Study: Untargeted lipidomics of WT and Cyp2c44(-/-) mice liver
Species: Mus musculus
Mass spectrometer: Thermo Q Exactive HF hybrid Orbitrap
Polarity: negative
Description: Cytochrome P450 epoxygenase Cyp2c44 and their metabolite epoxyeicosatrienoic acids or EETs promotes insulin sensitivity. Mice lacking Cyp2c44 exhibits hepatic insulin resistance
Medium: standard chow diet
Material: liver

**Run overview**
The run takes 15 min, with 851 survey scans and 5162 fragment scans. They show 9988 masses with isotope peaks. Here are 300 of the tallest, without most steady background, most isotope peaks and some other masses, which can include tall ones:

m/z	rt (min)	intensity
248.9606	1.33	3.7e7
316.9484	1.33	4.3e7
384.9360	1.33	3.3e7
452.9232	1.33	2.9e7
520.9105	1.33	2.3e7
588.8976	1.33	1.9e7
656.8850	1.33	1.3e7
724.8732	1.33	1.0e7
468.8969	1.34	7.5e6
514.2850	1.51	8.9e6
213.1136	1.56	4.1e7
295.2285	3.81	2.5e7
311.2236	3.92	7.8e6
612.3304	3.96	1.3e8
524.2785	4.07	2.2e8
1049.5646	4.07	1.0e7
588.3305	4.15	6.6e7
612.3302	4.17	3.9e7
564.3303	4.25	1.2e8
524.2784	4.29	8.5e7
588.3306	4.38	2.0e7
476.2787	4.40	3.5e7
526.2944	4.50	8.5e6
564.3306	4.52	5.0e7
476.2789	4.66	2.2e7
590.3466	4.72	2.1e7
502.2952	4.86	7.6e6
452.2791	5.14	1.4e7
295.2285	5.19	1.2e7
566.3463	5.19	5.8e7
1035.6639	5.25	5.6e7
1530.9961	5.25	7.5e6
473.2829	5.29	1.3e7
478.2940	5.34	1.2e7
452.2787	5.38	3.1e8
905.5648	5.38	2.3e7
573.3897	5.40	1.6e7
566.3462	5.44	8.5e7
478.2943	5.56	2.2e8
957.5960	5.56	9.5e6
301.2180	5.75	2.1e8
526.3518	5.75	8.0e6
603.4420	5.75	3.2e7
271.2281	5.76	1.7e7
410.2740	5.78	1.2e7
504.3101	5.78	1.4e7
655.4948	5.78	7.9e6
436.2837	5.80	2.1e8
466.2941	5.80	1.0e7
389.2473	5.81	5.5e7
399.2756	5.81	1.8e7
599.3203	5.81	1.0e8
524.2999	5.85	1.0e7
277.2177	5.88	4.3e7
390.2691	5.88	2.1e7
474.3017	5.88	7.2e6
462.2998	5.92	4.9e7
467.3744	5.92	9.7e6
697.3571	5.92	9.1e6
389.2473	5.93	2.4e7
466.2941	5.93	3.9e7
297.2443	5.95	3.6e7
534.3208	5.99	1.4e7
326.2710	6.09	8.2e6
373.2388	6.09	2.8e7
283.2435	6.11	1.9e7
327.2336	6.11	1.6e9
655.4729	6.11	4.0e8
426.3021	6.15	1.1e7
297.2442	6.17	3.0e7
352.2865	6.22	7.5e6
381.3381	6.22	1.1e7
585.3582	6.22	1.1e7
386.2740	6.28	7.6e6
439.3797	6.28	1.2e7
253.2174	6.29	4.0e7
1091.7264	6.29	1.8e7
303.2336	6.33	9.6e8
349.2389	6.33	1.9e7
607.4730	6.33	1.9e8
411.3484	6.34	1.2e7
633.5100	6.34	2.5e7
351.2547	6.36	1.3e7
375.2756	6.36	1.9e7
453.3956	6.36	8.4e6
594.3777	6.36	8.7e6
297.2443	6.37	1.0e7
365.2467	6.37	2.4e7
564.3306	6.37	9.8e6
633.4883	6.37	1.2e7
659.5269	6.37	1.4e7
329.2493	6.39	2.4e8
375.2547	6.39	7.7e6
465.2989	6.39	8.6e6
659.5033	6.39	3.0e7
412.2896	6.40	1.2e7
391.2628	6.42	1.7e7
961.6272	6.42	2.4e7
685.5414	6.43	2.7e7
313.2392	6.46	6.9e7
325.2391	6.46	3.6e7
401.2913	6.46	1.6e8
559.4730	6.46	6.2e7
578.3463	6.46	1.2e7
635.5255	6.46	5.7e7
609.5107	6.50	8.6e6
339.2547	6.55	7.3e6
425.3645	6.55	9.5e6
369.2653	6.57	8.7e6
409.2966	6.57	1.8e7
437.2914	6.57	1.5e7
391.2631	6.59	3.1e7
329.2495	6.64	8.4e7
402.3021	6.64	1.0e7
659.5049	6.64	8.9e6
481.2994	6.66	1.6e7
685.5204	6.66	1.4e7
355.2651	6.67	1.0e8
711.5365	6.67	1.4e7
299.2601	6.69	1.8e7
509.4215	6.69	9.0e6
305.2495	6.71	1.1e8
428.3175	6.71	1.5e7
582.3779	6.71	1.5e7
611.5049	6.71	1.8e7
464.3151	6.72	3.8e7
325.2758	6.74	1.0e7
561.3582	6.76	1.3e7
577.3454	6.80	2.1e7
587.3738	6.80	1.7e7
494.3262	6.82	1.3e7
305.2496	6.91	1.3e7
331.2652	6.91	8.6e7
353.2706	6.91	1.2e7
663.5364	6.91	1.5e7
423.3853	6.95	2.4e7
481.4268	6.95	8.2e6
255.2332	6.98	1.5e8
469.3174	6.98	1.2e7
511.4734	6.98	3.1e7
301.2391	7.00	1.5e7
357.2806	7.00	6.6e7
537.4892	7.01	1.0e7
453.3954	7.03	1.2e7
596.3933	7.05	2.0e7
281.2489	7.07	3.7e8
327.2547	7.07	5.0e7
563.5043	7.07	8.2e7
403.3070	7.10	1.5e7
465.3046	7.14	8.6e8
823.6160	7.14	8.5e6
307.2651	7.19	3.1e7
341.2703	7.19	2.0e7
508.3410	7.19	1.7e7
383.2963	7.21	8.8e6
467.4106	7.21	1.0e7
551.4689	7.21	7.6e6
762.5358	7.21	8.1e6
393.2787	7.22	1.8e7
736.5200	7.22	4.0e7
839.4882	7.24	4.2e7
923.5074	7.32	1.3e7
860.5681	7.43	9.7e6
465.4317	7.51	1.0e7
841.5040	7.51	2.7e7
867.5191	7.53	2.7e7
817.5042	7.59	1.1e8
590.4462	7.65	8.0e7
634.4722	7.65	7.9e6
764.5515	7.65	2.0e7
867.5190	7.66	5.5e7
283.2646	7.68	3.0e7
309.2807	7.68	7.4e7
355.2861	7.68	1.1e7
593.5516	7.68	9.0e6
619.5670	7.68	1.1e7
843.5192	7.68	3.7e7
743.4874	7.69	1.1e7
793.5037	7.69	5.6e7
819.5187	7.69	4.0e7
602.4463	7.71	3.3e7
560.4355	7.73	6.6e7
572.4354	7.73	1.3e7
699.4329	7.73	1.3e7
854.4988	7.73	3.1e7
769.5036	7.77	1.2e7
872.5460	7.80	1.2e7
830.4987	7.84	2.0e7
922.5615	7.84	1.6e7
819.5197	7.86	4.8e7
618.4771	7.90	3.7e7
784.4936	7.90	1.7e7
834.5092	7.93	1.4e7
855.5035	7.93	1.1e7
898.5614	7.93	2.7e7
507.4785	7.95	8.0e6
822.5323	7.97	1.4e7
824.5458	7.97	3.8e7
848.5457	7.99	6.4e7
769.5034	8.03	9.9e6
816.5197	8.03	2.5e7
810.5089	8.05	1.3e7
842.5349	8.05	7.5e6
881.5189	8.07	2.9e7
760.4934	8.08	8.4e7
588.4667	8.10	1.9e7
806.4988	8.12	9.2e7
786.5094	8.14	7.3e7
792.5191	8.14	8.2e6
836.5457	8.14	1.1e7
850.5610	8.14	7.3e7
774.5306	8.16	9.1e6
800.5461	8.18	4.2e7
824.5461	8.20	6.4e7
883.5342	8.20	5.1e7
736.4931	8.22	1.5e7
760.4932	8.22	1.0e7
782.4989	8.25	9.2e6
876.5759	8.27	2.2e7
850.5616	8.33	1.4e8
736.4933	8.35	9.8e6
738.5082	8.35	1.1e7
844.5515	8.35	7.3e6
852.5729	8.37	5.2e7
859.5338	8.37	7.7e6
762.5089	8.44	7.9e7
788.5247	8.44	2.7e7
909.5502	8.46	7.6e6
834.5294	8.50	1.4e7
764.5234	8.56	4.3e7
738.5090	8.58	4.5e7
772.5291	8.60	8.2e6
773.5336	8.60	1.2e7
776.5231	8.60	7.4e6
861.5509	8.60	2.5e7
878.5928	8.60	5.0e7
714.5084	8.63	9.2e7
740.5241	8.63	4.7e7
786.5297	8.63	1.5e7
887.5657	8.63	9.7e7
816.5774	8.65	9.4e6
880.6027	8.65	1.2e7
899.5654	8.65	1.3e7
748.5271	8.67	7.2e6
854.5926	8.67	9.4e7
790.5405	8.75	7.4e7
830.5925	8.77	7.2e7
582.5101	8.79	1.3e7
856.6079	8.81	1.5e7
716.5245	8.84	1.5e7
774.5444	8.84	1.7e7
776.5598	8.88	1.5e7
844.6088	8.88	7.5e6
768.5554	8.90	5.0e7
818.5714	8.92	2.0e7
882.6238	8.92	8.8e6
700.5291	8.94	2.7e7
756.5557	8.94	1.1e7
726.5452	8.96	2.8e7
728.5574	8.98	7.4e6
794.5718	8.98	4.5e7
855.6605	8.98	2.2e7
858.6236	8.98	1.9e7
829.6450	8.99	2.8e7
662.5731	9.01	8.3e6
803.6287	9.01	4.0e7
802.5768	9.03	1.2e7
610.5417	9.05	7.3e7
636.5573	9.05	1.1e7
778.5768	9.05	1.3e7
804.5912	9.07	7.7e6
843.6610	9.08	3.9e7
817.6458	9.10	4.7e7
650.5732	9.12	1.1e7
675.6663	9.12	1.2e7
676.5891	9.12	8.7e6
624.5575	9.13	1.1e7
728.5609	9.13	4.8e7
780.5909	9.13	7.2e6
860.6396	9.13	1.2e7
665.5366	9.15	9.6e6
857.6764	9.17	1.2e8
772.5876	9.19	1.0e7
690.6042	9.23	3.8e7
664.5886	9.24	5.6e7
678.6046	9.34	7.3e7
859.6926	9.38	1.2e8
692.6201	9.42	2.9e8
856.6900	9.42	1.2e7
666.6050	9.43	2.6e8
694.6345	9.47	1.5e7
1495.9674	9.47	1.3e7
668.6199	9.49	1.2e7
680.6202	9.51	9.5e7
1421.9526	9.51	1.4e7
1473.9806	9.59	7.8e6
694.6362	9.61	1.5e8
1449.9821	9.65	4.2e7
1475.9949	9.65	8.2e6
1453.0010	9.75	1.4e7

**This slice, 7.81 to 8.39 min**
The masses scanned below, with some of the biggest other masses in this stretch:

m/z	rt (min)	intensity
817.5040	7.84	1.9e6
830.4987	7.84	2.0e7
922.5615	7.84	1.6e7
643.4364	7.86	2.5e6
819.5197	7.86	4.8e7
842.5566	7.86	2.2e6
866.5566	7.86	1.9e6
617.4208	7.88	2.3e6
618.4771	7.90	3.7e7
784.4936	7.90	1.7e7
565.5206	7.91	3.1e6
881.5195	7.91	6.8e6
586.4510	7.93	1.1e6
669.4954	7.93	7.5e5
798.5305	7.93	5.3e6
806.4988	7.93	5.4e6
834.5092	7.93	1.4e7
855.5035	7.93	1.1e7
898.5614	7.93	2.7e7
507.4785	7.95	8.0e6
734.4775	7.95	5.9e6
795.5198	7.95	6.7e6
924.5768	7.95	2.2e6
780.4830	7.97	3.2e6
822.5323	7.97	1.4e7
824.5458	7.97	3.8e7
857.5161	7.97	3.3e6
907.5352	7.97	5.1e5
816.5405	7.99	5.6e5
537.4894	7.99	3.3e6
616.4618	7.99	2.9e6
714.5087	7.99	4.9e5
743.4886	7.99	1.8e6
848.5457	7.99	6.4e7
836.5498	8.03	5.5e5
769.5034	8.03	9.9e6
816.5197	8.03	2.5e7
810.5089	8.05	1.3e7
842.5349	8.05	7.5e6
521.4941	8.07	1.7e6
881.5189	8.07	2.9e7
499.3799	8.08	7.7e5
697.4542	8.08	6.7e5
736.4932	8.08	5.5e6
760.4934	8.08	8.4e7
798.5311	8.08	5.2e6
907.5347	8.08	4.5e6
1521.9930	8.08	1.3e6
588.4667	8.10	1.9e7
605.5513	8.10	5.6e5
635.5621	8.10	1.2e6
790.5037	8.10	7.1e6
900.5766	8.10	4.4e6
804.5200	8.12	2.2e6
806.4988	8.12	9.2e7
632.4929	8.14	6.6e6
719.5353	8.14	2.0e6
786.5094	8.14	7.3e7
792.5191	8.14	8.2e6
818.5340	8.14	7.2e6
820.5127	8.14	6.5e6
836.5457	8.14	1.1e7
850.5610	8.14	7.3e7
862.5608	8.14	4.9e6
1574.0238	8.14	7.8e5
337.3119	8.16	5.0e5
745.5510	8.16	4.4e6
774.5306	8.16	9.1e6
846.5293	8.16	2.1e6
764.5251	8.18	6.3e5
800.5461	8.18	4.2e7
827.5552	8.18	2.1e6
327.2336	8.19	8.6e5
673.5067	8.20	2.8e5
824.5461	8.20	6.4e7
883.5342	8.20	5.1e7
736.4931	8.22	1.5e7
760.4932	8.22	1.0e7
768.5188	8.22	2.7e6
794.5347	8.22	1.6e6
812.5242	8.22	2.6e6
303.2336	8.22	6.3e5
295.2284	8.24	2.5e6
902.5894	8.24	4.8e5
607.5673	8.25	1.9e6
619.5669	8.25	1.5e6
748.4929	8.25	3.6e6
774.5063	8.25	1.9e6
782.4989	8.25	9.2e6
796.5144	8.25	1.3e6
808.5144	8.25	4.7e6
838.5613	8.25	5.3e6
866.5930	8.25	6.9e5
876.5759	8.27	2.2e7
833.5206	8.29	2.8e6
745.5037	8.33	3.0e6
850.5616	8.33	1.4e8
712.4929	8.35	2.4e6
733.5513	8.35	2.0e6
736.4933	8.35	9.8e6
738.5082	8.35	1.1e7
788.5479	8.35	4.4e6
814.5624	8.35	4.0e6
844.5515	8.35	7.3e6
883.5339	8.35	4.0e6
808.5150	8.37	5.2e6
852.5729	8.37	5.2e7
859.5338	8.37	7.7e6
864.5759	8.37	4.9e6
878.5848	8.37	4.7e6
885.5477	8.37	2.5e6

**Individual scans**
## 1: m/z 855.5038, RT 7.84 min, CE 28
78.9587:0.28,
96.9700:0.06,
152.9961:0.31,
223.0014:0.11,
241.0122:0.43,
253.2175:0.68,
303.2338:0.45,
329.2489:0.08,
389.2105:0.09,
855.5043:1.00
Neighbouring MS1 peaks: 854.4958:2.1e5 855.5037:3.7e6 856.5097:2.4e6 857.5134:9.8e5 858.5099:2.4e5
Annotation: PI 16:1_20:4, C45H77O13P, [M-H]-; phosphatidylinositol by its class-specific fragments.
Assigned peaks: m/z 78.9587 O3P-; m/z 96.9700 H2O4P-; m/z 152.9961 C3H6O5P-; m/z 223.0014 C6H8O7P-; m/z 241.0122 C6H10O8P-; m/z 253.2175 C16H29O2-; m/z 303.2338 C20H31O2-; m/z 329.2489 C22H33O2-; m/z 389.2105 C19H34O6P-; m/z 855.5043 precursor

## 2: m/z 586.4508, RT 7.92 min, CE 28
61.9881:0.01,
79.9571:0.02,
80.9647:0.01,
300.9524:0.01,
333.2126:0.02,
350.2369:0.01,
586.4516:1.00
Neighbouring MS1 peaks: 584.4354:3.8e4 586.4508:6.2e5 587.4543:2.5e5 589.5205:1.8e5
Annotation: Tentative composition C33H64NO5S-. Confidence 0.84.
Assigned peaks: m/z 80.9647 HO3S-; m/z 350.2369 C17H36NO4S-; m/z 586.4516 precursor

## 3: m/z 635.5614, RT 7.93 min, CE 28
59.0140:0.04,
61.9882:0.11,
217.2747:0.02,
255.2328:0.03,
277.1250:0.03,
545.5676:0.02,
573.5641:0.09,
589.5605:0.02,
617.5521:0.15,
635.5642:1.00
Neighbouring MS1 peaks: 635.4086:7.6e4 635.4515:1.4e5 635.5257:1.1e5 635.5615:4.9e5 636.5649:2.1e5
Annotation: Tentative composition C40H75O5-. Confidence 0.78.
Assigned peaks: m/z 59.0140 C2H3O2-; m/z 255.2328 C16H31O2-; m/z 545.5676 C38H73O- (loss of C2H2O4); m/z 573.5641 C39H73O2- (loss of CH2O3); m/z 617.5521 C40H73O4- (loss of H2O); m/z 635.5642 precursor

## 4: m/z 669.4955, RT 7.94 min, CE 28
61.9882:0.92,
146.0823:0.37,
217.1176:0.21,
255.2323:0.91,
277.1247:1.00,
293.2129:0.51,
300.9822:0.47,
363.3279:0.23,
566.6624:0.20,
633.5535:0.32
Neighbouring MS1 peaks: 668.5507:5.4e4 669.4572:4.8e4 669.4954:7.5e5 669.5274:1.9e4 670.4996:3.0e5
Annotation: Tentative composition C38H69O9-. Some main peaks are unassigned, so the spectrum may be mixed.

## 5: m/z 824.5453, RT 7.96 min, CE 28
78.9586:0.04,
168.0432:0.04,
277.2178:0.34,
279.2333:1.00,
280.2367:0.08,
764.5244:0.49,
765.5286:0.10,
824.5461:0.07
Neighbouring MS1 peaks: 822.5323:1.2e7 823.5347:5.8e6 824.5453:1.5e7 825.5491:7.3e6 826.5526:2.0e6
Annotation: Level 3: PC 18:2_18:3 | C44H78NO8P | [M+HCOO]-.
Assigned peaks: m/z 277.2178 C18H29O2-; m/z 279.2333 C18H31O2-; m/z 764.5244 C43H75NO8P- (loss of C2H4O2); m/z 824.5461 precursor

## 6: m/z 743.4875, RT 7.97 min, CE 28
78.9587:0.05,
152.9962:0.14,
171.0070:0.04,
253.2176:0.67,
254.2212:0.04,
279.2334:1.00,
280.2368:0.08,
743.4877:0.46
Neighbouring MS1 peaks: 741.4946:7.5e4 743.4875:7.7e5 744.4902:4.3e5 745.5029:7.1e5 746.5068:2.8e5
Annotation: Level 3: PG 16:1_18:2 | C40H73O10P | [M-H]-.
Assigned peaks: m/z 78.9587 O3P-; m/z 152.9962 C3H6O5P-; m/z 171.0070 C3H8O6P-; m/z 253.2176 C16H29O2-; m/z 279.2334 C18H31O2-; m/z 743.4877 precursor

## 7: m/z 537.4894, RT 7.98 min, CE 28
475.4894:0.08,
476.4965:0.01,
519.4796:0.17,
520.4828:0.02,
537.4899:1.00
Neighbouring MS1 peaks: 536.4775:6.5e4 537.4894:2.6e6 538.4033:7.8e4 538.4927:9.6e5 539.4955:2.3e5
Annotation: Likely formula C34H66O4 ([M-H]-, ion C34H65O4-). Confidence 0.99.
Assigned peaks: m/z 475.4894 C33H63O- (loss of CH2O3); m/z 519.4796 C34H63O3- (loss of H2O); m/z 537.4899 precursor

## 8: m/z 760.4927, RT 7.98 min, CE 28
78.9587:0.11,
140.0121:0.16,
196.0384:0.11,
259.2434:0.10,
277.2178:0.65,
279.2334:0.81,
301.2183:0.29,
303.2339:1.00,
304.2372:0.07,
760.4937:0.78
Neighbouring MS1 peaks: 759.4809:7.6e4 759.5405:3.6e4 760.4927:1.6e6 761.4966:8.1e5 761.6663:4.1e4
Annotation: PE 38:7, C43H72NO8P, [M-H]-; phosphatidylethanolamine by its class-specific fragments. Only the total of carbons and double bonds is known.
Assigned peaks: m/z 78.9587 O3P-; m/z 140.0121 C2H7NO4P-; m/z 196.0384 C5H11NO5P-; m/z 259.2434 C19H31-; m/z 277.2178 C18H29O2-; m/z 279.2334 C18H31O2-; m/z 301.2183 C20H29O2-; m/z 303.2339 C20H31O2-; m/z 760.4937 precursor

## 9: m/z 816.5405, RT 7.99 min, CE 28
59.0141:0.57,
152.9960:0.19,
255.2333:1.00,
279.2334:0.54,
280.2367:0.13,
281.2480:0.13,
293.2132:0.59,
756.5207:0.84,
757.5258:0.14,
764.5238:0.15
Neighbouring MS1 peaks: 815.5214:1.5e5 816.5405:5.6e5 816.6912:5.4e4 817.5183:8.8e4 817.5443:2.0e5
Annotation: Losses from the precursor: C2H4O2 to 756.5207. Low-mass fragments fit 59.0141 C2H3O2-. No confident formula. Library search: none. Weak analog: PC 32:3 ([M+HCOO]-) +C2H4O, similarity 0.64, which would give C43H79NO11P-.

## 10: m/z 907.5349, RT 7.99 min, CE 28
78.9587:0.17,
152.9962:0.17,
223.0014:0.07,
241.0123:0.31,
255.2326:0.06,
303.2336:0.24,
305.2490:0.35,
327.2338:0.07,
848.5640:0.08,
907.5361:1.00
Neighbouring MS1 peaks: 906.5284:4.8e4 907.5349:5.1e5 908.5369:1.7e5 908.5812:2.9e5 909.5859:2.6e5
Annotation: The fragments point to phosphatidylinositol: PI 20:3_20:4, C49H81O13P, [M-H]-.
Assigned peaks: m/z 78.9587 O3P-; m/z 152.9962 C3H6O5P-; m/z 223.0014 C6H8O7P-; m/z 241.0123 C6H10O8P-; m/z 255.2326 C16H31O2-; m/z 303.2336 C20H31O2-; m/z 305.2490 C20H33O2-; m/z 327.2338 C22H31O2-; m/z 907.5361 precursor

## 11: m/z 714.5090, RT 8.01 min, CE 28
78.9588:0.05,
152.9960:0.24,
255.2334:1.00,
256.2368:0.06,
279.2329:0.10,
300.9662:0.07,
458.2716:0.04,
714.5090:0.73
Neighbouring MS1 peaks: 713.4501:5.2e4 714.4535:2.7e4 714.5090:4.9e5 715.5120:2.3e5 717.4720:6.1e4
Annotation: Likely formula C39H74NO8P ([M-H]-, ion C39H73NO8P-). Confidence 0.98. Class: Glycerophospholipids.
Assigned peaks: m/z 78.9588 O3P-; m/z 152.9960 C3H6O5P-; m/z 255.2334 C16H31O2-; m/z 279.2329 C18H31O2-; m/z 714.5090 precursor
Possible structures for C39H74NO8P [M-H]- (probability): 0.17 LNAPE 16:0/N-18:2, CCCCCC=CCC=CCCCCCCCC(=O)NCCOP(=O)(O)OCC(O)COC(=O)CCCCCCCCCCCCCCC; 0.04 CCCC=CCC=CCCCCCCCC(=O)NCCOP(=O)(O)OCC(O)COC(=O)CCCCCCCCCCCCCCCCC; 0.04 CCCCC=CCC=CCCCCCCCC(=O)NCCOP(=O)(O)OCC(O)COC(=O)CCCCCCCCCCCCCCCC; 0.04 CCCCCCC=CCC=CCCCCCCCC(=O)NCCOP(=O)(O)OCC(O)COC(=O)CCCCCCCCCCCCCC; 0.71 not listed

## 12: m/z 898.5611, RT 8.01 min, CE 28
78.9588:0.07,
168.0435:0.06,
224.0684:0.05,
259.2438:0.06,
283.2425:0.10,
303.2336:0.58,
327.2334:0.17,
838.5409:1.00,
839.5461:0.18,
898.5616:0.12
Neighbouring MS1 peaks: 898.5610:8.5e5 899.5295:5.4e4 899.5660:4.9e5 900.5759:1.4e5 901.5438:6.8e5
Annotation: Level 3: PC 20:4_22:6 | C50H80NO8P | [M+HCOO]-.
Assigned peaks: m/z 78.9588 O3P-; m/z 168.0435 C4H11NO4P-; m/z 259.2438 C19H31-; m/z 283.2425 C21H31-; m/z 303.2336 C20H31O2-; m/z 327.2334 C22H31O2-; m/z 838.5409 C49H77NO8P- (loss of C2H4O2); m/z 898.5616 precursor

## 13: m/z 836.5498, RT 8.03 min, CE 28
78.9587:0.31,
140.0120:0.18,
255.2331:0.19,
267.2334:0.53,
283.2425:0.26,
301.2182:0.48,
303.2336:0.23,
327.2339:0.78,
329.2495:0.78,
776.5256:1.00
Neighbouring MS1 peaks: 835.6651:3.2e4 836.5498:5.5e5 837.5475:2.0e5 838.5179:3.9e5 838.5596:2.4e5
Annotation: Fragments are those of a phosphatidylcholine. Mass fits PC 37:6, C45H78NO8P, as [M+HCOO]-.
Assigned peaks: m/z 78.9587 O3P-; m/z 140.0120 C2H7NO4P-; m/z 255.2331 C16H31O2-; m/z 267.2334 C17H31O2-; m/z 283.2425 C21H31-; m/z 301.2182 C20H29O2-; m/z 303.2336 C20H31O2-; m/z 327.2339 C22H31O2-; m/z 329.2495 C22H33O2-; m/z 776.5256 C44H75NO8P- (loss of C2H4O2)

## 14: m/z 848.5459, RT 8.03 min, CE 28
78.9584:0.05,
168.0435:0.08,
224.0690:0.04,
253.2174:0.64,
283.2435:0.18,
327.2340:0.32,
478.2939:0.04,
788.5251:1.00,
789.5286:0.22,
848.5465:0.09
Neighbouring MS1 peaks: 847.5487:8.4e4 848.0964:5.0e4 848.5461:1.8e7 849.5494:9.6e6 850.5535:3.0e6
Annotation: Lipid: PC 16:1_22:6 (C46H78NO8P, [M+HCOO]-).
Assigned peaks: m/z 78.9584 O3P-; m/z 168.0435 C4H11NO4P-; m/z 224.0690 C7H15NO5P-; m/z 253.2174 C16H29O2-; m/z 283.2435 C21H31-; m/z 327.2340 C22H31O2-; m/z 788.5251 C45H75NO8P- (loss of C2H4O2); m/z 848.5465 precursor

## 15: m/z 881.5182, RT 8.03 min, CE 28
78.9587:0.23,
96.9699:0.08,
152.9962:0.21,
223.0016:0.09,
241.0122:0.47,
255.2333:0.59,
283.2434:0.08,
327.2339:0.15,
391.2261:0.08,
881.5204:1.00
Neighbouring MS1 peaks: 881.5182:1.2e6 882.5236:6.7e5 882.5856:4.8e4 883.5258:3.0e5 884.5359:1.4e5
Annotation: phosphatidylinositol; PI 38:6; C47H79O13P; [M-H]-.
Assigned peaks: m/z 78.9587 O3P-; m/z 96.9699 H2O4P-; m/z 152.9962 C3H6O5P-; m/z 223.0016 C6H8O7P-; m/z 241.0122 C6H10O8P-; m/z 255.2333 C16H31O2-; m/z 283.2434 C21H31-; m/z 327.2339 C22H31O2-; m/z 391.2261 C19H36O6P-; m/z 881.5204 precursor

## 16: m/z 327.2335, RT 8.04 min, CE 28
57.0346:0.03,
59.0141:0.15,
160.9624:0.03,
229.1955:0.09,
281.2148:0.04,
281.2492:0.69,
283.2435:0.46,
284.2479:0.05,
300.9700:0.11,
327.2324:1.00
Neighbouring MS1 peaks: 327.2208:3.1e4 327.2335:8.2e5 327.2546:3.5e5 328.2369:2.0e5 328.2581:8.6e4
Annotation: The ion is C22H31O2-. May be an in-source fragment.

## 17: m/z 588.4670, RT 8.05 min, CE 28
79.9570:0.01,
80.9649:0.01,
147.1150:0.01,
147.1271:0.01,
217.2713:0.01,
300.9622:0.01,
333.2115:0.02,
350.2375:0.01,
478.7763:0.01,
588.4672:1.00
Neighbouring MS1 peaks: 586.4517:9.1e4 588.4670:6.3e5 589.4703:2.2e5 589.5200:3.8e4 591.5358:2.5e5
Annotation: The ion is C33H66NO5S-. This scan alone may not settle the call. Confidence 0.98.
Assigned peaks: m/z 80.9649 HO3S-; m/z 333.2115 C17H33O4S-; m/z 350.2375 C17H36NO4S-; m/z 588.4672 precursor

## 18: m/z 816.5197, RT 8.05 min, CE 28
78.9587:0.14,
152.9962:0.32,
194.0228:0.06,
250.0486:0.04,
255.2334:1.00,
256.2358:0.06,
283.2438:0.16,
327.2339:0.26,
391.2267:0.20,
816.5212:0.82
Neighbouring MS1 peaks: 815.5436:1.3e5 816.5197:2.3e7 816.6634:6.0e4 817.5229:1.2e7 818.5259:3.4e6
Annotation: Tentative composition C46H75NO9P-. Another ion of the same compound would help confirm this. Confidence 0.66.
Assigned peaks: m/z 78.9587 O3P-; m/z 152.9962 C3H6O5P-; m/z 194.0228 C5H9NO5P-; m/z 255.2334 C16H31O2-; m/z 283.2438 C21H31-; m/z 327.2339 C22H31O2-; m/z 391.2267 C19H36O6P-; m/z 816.5212 precursor

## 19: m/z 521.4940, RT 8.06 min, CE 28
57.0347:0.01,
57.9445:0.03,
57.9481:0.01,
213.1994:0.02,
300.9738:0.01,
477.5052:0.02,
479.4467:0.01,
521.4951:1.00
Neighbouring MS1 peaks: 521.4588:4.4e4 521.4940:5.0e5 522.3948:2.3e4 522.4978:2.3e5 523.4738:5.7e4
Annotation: Losses from the precursor: C3H6 to 479.4467, CO2 to 477.5052. Low-mass fragments fit 57.0347 C3H5O-. No confident formula. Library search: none.

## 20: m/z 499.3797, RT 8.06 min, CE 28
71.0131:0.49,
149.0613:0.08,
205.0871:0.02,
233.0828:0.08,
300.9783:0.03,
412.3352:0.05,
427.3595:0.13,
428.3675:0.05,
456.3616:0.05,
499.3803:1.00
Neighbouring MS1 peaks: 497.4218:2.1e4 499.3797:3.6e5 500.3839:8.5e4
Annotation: Tentative composition C32H51O4-. Confidence 0.85.
Assigned peaks: m/z 71.0131 C3H3O2-; m/z 149.0613 C9H9O2-; m/z 233.0828 C13H13O4-; m/z 412.3352 C28H44O2-•; m/z 427.3595 C29H47O2- (loss of C3H4O2); m/z 456.3616 C30H48O3-•; m/z 499.3803 precursor

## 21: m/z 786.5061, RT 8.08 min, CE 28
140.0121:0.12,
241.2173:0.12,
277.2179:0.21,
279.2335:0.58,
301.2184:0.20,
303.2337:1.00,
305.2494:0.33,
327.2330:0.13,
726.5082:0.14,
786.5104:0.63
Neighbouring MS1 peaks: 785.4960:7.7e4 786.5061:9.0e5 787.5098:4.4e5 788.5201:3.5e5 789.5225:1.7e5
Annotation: Fragments are those of a phosphatidylethanolamine. Mass fits PE 20:4_20:4, C45H74NO8P, as [M-H]-.
Assigned peaks: m/z 140.0121 C2H7NO4P-; m/z 241.2173 C15H29O2-; m/z 277.2179 C18H29O2-; m/z 279.2335 C18H31O2-; m/z 301.2184 C20H29O2-; m/z 303.2337 C20H31O2-; m/z 305.2494 C20H33O2-; m/z 327.2330 C22H31O2-; m/z 786.5104 precursor

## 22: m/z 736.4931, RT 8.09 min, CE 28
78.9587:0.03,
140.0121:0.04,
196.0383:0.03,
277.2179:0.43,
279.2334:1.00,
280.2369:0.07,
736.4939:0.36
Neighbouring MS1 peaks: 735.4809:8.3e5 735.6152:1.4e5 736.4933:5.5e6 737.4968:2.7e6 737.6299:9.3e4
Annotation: Fragments are those of a phosphatidylethanolamine. Mass fits PE 18:2_18:3, C41H72NO8P, as [M-H]-. Chain lengths come from the fragments; sn-positions and double-bond positions are open.
Assigned peaks: m/z 140.0121 C2H7NO4P-; m/z 277.2179 C18H29O2-; m/z 279.2334 C18H31O2-; m/z 736.4939 precursor

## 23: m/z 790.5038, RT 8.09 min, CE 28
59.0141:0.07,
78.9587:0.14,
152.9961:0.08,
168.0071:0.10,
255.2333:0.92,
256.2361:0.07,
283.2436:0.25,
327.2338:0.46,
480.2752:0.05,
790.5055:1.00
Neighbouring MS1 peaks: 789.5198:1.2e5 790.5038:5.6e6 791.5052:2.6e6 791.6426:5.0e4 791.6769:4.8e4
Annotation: Likely formula C44H74NO9P ([M-H]-, ion C44H73NO9P-). Confidence 0.84.
Assigned peaks: m/z 59.0141 C2H3O2-; m/z 78.9587 O3P-; m/z 152.9961 C3H6O5P-; m/z 168.0071 C3H7NO5P-; m/z 255.2333 C16H31O2-; m/z 283.2436 C21H31-; m/z 327.2338 C22H31O2-; m/z 790.5055 precursor
Possible structures for C44H74NO9P [M-H]- (probability): 0.09 CCC=CCC=CCC=CCC=CCC=CCC=CCCC(=O)OC(COC(=O)CCCCCCCCCCCCCCC)COP(=O)(O)OCCNC=O (in silico); 0.03 CCC=CCC=CCC=CCC=CCC=CCC=CCCC(=O)OCC(COP(=O)(O)OCCNC(=O)CCCCCCCCCCCCC)OC(=O)CC; 0.88 not listed

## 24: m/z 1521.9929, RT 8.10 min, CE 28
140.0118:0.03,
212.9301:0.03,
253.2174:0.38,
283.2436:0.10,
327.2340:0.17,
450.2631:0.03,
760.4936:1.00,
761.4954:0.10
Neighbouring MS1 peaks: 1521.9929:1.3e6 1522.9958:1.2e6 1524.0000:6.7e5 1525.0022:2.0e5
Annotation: Comes out with scan 8, and together they fit one molecule, C43H72NO8P, as [M-H]- there and [2M-H]- here. The ion is then C86H143N2O16P2-.

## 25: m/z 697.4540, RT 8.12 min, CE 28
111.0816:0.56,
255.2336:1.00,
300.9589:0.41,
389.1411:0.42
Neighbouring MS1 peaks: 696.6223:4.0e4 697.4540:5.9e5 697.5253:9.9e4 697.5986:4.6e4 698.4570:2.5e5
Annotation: Tentative composition C38H65O11-. Confidence 0.71.
Assigned peaks: m/z 111.0816 C7H11O-; m/z 255.2336 C16H31O2-

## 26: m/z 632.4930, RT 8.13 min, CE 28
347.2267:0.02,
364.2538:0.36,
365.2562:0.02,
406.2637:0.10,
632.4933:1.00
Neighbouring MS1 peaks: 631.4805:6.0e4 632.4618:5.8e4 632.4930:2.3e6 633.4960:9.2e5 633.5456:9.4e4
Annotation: Likely formula C35H71NO6S ([M-H]-, ion C35H70NO6S-). Confidence 0.83. Class: Fatty Acyls.
Assigned peaks: m/z 347.2267 C18H35O4S-; m/z 364.2538 C18H38NO4S-; m/z 406.2637 C20H40NO5S-; m/z 632.4933 precursor
Possible structures for C35H71NO6S [M-H]- (probability): 0.19 CC(C)CCCCCCCCCCCCC(O)C(CS(=O)(=O)O)NC(=O)CC(O)CCCCCCCCCCCC(C)C (in silico); 0.81 not listed

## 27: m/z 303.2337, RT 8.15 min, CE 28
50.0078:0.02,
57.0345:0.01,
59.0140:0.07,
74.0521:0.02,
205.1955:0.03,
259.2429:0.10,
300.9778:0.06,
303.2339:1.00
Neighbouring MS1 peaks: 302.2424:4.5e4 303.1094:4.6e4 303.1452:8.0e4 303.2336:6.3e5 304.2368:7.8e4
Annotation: The ion is C20H31O2-. May be an in-source fragment. Confidence 1.00.
Assigned peaks: m/z 57.0345 C3H5O-; m/z 59.0140 C2H3O2-; m/z 259.2429 C19H31- (loss of CO2); m/z 303.2339 precursor

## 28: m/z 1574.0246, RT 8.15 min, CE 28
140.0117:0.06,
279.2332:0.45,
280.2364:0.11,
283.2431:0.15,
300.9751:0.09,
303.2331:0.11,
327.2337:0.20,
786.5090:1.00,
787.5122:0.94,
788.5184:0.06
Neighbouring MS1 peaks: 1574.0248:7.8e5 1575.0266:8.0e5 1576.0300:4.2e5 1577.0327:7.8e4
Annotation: Elutes with scan 21, and the two masses fit one molecule, C45H74NO8P, as [M-H]- there and [2M-H]- here. The ion is then C90H147N2O16P2-.

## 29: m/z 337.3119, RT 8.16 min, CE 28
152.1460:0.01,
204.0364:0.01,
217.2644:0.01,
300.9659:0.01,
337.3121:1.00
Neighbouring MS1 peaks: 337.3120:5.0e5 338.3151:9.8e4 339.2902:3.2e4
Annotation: Tentative composition C22H41O2-.

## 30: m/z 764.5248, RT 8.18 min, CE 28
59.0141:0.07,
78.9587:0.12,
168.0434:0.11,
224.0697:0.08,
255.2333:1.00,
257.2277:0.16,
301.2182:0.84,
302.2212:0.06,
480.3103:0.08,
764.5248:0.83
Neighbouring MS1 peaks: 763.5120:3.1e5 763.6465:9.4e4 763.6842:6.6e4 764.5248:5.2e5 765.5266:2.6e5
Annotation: Tentatively CCC=CCC=CCC=CCC=CCC=CCCCC(=O)OCC(COP(=O)(O)OCCN(C)C)OC(=O)CCCCCCCCCCCCCCC or a related isomer (C43H76NO8P, [M-H]-). Confidence 0.53. Class: Glycerophospholipids.
Assigned peaks: m/z 59.0141 C2H3O2-; m/z 78.9587 O3P-; m/z 168.0434 C4H11NO4P-; m/z 224.0697 C7H15NO5P-; m/z 255.2333 C16H31O2-; m/z 257.2277 C19H29-; m/z 301.2182 C20H29O2-; m/z 480.3103 C23H47NO7P-; m/z 764.5248 precursor
Possible structures for C43H76NO8P [M-H]- (probability): 0.18 CCC=CCC=CCC=CCC=CCC=CCCCC(=O)OC(COC(=O)CCCCCCCCCCCCCCC)COP(=O)(O)OCCN(C)C; 0.18 CCC=CCC=CCC=CCC=CCC=CCCCC(=O)OCC(COP(=O)(O)OCCN(C)C)OC(=O)CCCCCCCCCCCCCCC; 0.03 CCC=CCC=CCC=CCC=CCCCCC(=O)OCC(COP(=O)(O)OCCN(C)C)OC(=O)CCCCCCCC=CCCCCCCCC; 0.61 not listed

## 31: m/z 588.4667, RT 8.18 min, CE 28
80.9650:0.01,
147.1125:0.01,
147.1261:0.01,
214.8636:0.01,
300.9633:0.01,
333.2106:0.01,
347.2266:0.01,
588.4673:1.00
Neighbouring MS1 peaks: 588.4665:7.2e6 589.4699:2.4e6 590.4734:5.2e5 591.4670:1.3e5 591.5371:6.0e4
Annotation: The ion is C33H66NO5S-. This scan alone may not settle the call. Confidence 0.98.
Assigned peaks: m/z 80.9650 HO3S-; m/z 333.2106 C17H33O4S-; m/z 347.2266 C18H35O4S-; m/z 588.4673 precursor

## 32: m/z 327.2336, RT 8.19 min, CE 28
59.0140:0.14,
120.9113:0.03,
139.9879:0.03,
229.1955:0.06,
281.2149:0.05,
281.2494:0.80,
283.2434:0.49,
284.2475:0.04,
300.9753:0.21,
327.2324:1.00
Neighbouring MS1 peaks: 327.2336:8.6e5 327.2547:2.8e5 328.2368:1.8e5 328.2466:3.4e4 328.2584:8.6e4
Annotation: The ion is C22H31O2-. May be an in-source fragment.

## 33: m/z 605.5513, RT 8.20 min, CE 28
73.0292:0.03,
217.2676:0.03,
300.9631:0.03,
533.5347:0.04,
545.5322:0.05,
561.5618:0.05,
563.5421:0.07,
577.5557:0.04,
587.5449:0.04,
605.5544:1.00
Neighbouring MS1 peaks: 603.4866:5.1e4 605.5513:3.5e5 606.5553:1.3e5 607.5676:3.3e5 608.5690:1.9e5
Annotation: Tentative composition C39H73O4-. This scan alone may not settle the call.

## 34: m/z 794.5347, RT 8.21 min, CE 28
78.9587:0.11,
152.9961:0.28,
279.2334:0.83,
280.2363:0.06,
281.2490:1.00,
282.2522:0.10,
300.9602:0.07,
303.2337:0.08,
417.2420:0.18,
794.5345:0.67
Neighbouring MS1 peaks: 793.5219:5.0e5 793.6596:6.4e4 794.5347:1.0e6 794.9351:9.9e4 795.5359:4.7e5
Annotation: Tentative composition C44H77NO9P-. Confidence 0.61.
Assigned peaks: m/z 78.9587 O3P-; m/z 152.9961 C3H6O5P-; m/z 279.2334 C18H31O2-; m/z 281.2490 C18H33O2-; m/z 303.2337 C20H31O2-; m/z 417.2420 C21H38O6P-; m/z 794.5345 precursor
Possible structures for C44H78NO9P [M-H]- (probability): 0.11 CCCCCC=CCC=CCCCCCCCC(=O)NCCOP(=O)(O)OCC(COC(=O)CCCCCCCC=CC=CCCCCCC)OC(=O)CC; 0.06 CCCCCC=CCC=CCCCCCCCC(=O)NCCOP(=O)(O)OCC(COC(=O)CC)OC(=O)CCCCCCCC=CC=CCCCCCC; 0.06 CCCCCC=CCC=CCC=CCCCCC(=O)NCCOP(=O)(O)OCC(COC(=O)CC)OC(=O)CCCCC=CCCCCCCCCCCC; 0.05 CCCCCC=CCC=CCC=CCCCCC(=O)NCCOP(=O)(O)OCC(COC(=O)CCCCC=CCCCCCCCCCCC)OC(=O)CC; 0.72 not listed

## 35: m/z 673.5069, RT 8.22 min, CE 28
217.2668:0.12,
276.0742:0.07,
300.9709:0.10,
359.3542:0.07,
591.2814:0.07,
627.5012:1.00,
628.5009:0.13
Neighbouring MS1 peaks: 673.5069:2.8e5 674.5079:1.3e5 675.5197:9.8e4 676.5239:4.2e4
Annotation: Tentative composition C41H69O7-. This scan alone may not settle the call. Confidence 0.82.
Assigned peaks: m/z 359.3542 C22H47O3-; m/z 627.5012 C40H67O5- (loss of CH2O2)

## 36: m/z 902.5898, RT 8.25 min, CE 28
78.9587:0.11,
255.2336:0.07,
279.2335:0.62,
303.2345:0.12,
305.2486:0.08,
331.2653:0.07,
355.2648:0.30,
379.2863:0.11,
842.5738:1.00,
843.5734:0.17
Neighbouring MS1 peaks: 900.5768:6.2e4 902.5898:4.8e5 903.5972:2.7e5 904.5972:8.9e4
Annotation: PC 18:2_24:6, C50H84NO8P, [M+HCOO]-; phosphatidylcholine by its class-specific fragments.
Assigned peaks: m/z 78.9587 O3P-; m/z 255.2336 C16H31O2-; m/z 279.2335 C18H31O2-; m/z 303.2345 C20H31O2-; m/z 305.2486 C20H33O2-; m/z 331.2653 C22H35O2-; m/z 355.2648 C24H35O2-; m/z 379.2863 C23H39O4-; m/z 842.5738 C49H81NO8P- (loss of C2H4O2)

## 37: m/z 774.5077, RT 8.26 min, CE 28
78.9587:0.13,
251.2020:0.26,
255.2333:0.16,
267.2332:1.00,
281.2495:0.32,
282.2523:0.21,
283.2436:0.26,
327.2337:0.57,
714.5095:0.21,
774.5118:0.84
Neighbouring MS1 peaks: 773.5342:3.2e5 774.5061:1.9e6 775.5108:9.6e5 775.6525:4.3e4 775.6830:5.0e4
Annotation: Lipid: PE 17:1_22:6 (C44H74NO8P, [M-H]-). Double-bond positions are not determined.
Assigned peaks: m/z 78.9587 O3P-; m/z 251.2020 C16H27O2-; m/z 255.2333 C16H31O2-; m/z 267.2332 C17H31O2-; m/z 281.2495 C18H33O2-; m/z 283.2436 C21H31-; m/z 327.2337 C22H31O2-; m/z 774.5118 precursor

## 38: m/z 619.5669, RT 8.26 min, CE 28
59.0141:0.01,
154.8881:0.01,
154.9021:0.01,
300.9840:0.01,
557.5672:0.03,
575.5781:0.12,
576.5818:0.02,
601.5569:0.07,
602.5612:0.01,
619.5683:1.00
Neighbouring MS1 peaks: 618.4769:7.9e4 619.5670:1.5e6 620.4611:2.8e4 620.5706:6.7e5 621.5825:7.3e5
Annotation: Likely formula C40H76O4 ([M-H]-, ion C40H75O4-). Confidence 0.78.
Assigned peaks: m/z 59.0141 C2H3O2-; m/z 557.5672 C39H73O- (loss of CH2O3); m/z 575.5781 C39H75O2- (loss of CO2); m/z 601.5569 C40H73O3- (loss of H2O); m/z 619.5683 precursor

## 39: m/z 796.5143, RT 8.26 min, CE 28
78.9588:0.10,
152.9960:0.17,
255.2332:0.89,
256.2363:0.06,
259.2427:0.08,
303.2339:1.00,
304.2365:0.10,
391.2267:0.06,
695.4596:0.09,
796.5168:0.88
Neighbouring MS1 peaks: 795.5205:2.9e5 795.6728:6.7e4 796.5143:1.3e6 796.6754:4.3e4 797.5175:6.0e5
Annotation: Likely the lipid PS 37:4 (C43H76NO10P, [M-H]-). Confidence 0.89.
Assigned peaks: m/z 78.9588 O3P-; m/z 152.9960 C3H6O5P-; m/z 255.2332 C16H31O2-; m/z 259.2427 C19H31-; m/z 303.2339 C20H31O2-; m/z 391.2267 C19H36O6P-; m/z 796.5168 precursor

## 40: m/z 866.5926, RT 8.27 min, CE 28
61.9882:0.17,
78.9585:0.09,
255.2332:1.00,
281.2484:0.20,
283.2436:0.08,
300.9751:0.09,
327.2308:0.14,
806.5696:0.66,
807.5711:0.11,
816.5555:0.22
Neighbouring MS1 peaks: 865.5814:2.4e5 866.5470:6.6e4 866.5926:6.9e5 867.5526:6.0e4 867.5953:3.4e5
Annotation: The ion is C48H85NO10P-. Confidence 0.94.
Assigned peaks: m/z 78.9585 O3P-; m/z 255.2332 C16H31O2-; m/z 281.2484 C18H33O2-; m/z 283.2436 C21H31-; m/z 300.9751 C10H6O9P-; m/z 327.2308 C15H36O5P-; m/z 806.5696 C46H81NO8P- (loss of C2H4O2); m/z 816.5555 C47H79NO8P-

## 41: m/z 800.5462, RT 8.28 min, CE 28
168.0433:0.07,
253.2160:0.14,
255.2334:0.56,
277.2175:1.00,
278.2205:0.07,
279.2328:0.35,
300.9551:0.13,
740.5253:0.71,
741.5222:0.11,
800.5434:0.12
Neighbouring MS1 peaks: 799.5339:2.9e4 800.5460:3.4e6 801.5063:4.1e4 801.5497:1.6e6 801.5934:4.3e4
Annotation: phosphatidylcholine; PC 16:0_18:3; C42H78NO8P; [M+HCOO]-.
Assigned peaks: m/z 168.0433 C4H11NO4P-; m/z 255.2334 C16H31O2-; m/z 277.2175 C18H29O2-; m/z 279.2328 C18H31O2-; m/z 740.5253 C41H75NO8P- (loss of C2H4O2); m/z 800.5434 precursor

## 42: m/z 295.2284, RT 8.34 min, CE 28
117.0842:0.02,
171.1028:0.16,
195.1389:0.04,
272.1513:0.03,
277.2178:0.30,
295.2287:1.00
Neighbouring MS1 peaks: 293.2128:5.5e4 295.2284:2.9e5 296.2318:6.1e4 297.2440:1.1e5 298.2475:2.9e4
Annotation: The ion is C18H31O3-. May be an in-source fragment. Confidence 1.00.
Assigned peaks: m/z 171.1028 C9H15O3-; m/z 195.1389 C12H19O2-; m/z 277.2178 C18H29O2- (loss of H2O); m/z 295.2287 precursor

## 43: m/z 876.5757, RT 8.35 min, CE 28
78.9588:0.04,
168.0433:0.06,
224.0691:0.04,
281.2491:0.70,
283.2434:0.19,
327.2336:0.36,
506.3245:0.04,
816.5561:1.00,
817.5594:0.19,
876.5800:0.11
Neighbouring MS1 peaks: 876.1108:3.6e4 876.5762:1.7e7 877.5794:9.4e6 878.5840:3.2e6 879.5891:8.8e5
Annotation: Level 3: PC 18:1_22:6 | C48H82NO8P | [M+HCOO]-. Double-bond positions are not determined.
Assigned peaks: m/z 78.9588 O3P-; m/z 168.0433 C4H11NO4P-; m/z 224.0691 C7H15NO5P-; m/z 281.2491 C18H33O2-; m/z 283.2434 C21H31-; m/z 327.2336 C22H31O2-; m/z 506.3245 C25H49NO7P-; m/z 816.5561 C47H79NO8P- (loss of C2H4O2); m/z 876.5800 precursor

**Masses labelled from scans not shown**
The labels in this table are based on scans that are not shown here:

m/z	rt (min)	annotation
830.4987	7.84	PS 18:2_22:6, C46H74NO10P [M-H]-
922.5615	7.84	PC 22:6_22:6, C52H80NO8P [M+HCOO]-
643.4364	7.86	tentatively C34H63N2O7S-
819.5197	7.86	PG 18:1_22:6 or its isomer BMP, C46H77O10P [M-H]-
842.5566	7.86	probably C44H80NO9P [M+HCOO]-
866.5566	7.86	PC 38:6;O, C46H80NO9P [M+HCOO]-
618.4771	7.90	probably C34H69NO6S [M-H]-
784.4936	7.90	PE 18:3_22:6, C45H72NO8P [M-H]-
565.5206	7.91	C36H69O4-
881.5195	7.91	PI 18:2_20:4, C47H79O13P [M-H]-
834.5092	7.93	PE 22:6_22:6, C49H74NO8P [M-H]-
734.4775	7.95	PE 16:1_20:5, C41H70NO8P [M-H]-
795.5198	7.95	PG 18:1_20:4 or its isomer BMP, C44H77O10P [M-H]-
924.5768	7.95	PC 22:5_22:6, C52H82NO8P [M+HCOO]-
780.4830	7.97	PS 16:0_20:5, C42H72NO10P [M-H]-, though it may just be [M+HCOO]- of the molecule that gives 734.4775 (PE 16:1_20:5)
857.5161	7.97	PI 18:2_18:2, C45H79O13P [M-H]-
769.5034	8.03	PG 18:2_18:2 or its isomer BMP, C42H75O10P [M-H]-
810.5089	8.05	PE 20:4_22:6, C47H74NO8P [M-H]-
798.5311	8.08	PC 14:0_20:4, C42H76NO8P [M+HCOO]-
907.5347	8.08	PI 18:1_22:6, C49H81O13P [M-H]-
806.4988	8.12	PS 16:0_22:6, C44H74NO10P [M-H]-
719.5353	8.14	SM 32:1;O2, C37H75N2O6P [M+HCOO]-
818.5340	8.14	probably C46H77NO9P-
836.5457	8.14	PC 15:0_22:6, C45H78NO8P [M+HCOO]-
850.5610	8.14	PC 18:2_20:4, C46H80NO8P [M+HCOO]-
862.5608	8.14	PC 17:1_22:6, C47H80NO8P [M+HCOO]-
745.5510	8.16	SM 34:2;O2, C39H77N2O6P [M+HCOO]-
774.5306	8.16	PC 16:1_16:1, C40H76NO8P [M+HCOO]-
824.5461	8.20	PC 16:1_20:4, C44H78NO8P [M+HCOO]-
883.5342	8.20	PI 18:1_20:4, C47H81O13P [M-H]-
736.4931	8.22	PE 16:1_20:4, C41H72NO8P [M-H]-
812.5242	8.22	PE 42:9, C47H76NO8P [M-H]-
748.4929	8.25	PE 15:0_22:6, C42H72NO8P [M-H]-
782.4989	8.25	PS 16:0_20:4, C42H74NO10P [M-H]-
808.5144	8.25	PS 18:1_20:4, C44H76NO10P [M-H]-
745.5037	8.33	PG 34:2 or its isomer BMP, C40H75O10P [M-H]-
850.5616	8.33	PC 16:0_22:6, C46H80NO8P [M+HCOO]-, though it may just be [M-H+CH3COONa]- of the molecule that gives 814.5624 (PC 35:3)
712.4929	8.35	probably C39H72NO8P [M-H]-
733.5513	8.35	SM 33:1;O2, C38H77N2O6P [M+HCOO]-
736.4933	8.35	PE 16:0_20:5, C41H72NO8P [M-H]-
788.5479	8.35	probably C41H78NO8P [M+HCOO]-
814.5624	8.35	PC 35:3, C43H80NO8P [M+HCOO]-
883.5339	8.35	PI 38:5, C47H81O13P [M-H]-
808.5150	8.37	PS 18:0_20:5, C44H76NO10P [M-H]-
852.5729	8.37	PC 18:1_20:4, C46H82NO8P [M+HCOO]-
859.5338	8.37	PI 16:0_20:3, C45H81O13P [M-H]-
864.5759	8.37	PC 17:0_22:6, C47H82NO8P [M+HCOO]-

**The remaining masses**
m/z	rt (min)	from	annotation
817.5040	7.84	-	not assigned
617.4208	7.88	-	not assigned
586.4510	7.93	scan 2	tentatively C33H64NO5S-
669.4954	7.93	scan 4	tentatively C38H69O9- (the spectrum may be mixed)
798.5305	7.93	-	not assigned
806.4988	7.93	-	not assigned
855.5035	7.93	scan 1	PI 16:1_20:4, C45H77O13P [M-H]-
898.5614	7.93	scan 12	PC 20:4_22:6, C50H80NO8P [M+HCOO]-
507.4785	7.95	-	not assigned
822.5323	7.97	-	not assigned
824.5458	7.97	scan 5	PC 18:2_18:3, C44H78NO8P [M+HCOO]-
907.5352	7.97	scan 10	PI 20:3_20:4, C49H81O13P [M-H]-
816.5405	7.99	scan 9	not assigned
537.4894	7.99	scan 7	probably C34H66O4 [M-H]-
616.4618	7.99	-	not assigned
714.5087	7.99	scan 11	probably C39H74NO8P [M-H]-
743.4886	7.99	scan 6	PG 16:1_18:2 or its isomer BMP, C40H73O10P [M-H]-
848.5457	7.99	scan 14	PC 16:1_22:6, C46H78NO8P [M+HCOO]-
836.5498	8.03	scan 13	PC 37:6, C45H78NO8P [M+HCOO]-
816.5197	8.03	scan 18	tentatively C46H75NO9P-
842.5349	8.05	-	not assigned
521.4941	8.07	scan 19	not assigned
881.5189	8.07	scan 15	PI 38:6, C47H79O13P [M-H]-
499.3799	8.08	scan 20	tentatively C32H51O4-
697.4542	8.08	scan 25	tentatively C38H65O11-
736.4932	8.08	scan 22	PE 18:2_18:3, C41H72NO8P [M-H]-
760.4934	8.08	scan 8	PE 38:7, C43H72NO8P [M-H]-
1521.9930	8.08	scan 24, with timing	probably [2M-H]- of the molecule that gives 760.4934 (PE 38:7)
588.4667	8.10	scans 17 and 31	probably C33H66NO5S-
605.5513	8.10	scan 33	tentatively C39H73O4-
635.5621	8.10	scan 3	tentatively C40H75O5-
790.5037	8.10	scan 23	probably C44H74NO9P [M-H]-
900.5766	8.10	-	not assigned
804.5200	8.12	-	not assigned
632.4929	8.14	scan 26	probably C35H71NO6S [M-H]-
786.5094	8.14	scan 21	PE 20:4_20:4, C45H74NO8P [M-H]-
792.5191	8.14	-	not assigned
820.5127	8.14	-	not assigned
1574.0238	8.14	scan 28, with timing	probably [2M-H]- of the molecule that gives 786.5094 (PE 20:4_20:4)
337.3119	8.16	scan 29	tentatively C22H41O2-
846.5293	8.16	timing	probably [M-H+CH3COONa]- of the molecule that gives 764.5251 (C43H76NO8P)
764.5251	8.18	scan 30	tentatively CCC=CCC=CCC=CCC=CCC=CCCCC(=O)OCC(COP(=O)(O)OCCN(C)C)OC(=O)CCCCCCCCCCCCCCC or an isomer, C43H76NO8P [M-H]-
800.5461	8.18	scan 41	PC 16:0_18:3, C42H78NO8P [M+HCOO]-
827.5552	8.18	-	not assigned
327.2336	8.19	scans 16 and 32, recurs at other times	probably C22H31O2- (perhaps background, or a peak's tail)
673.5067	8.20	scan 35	tentatively C41H69O7-
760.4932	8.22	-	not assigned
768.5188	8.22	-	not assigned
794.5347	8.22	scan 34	tentatively C44H77NO9P-
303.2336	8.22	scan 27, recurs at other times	C20H31O2- (perhaps background, or a peak's tail)
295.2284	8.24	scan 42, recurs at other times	C18H31O3- (perhaps background, or a peak's tail)
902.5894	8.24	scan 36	PC 18:2_24:6, C50H84NO8P [M+HCOO]-
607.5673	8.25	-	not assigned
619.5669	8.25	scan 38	probably C40H76O4 [M-H]-
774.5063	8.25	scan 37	PE 17:1_22:6, C44H74NO8P [M-H]-
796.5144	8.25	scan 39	likely PS 37:4, C43H76NO10P [M-H]-
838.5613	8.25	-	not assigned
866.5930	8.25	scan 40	C48H85NO10P-
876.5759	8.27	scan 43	PC 18:1_22:6, C48H82NO8P [M+HCOO]-
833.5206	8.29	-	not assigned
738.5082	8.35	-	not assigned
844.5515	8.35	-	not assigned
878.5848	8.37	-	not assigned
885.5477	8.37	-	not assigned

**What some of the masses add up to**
- At 8.08 min, 2 masses probably come from one molecule, PE 38:7 (C43H72NO8P): 760.4934 [M-H]- and 1521.9930 [2M-H]-.
- At 8.14 min, 2 masses probably come from one molecule, PE 20:4_20:4 (C45H74NO8P): 786.5094 [M-H]- and 1574.0238 [2M-H]-.
- At 8.18 min, 2 masses probably come from one molecule, tentatively CCC=CCC=CCC=CCC=CCC=CCCCC(=O)OCC(COP(=O)(O)OCCN(C)C)OC(=O)CCCCCCCCCCCCCCC or an isomer (C43H76NO8P): 764.5251 [M-H]- and 846.5293 [M-H+CH3COONa]-.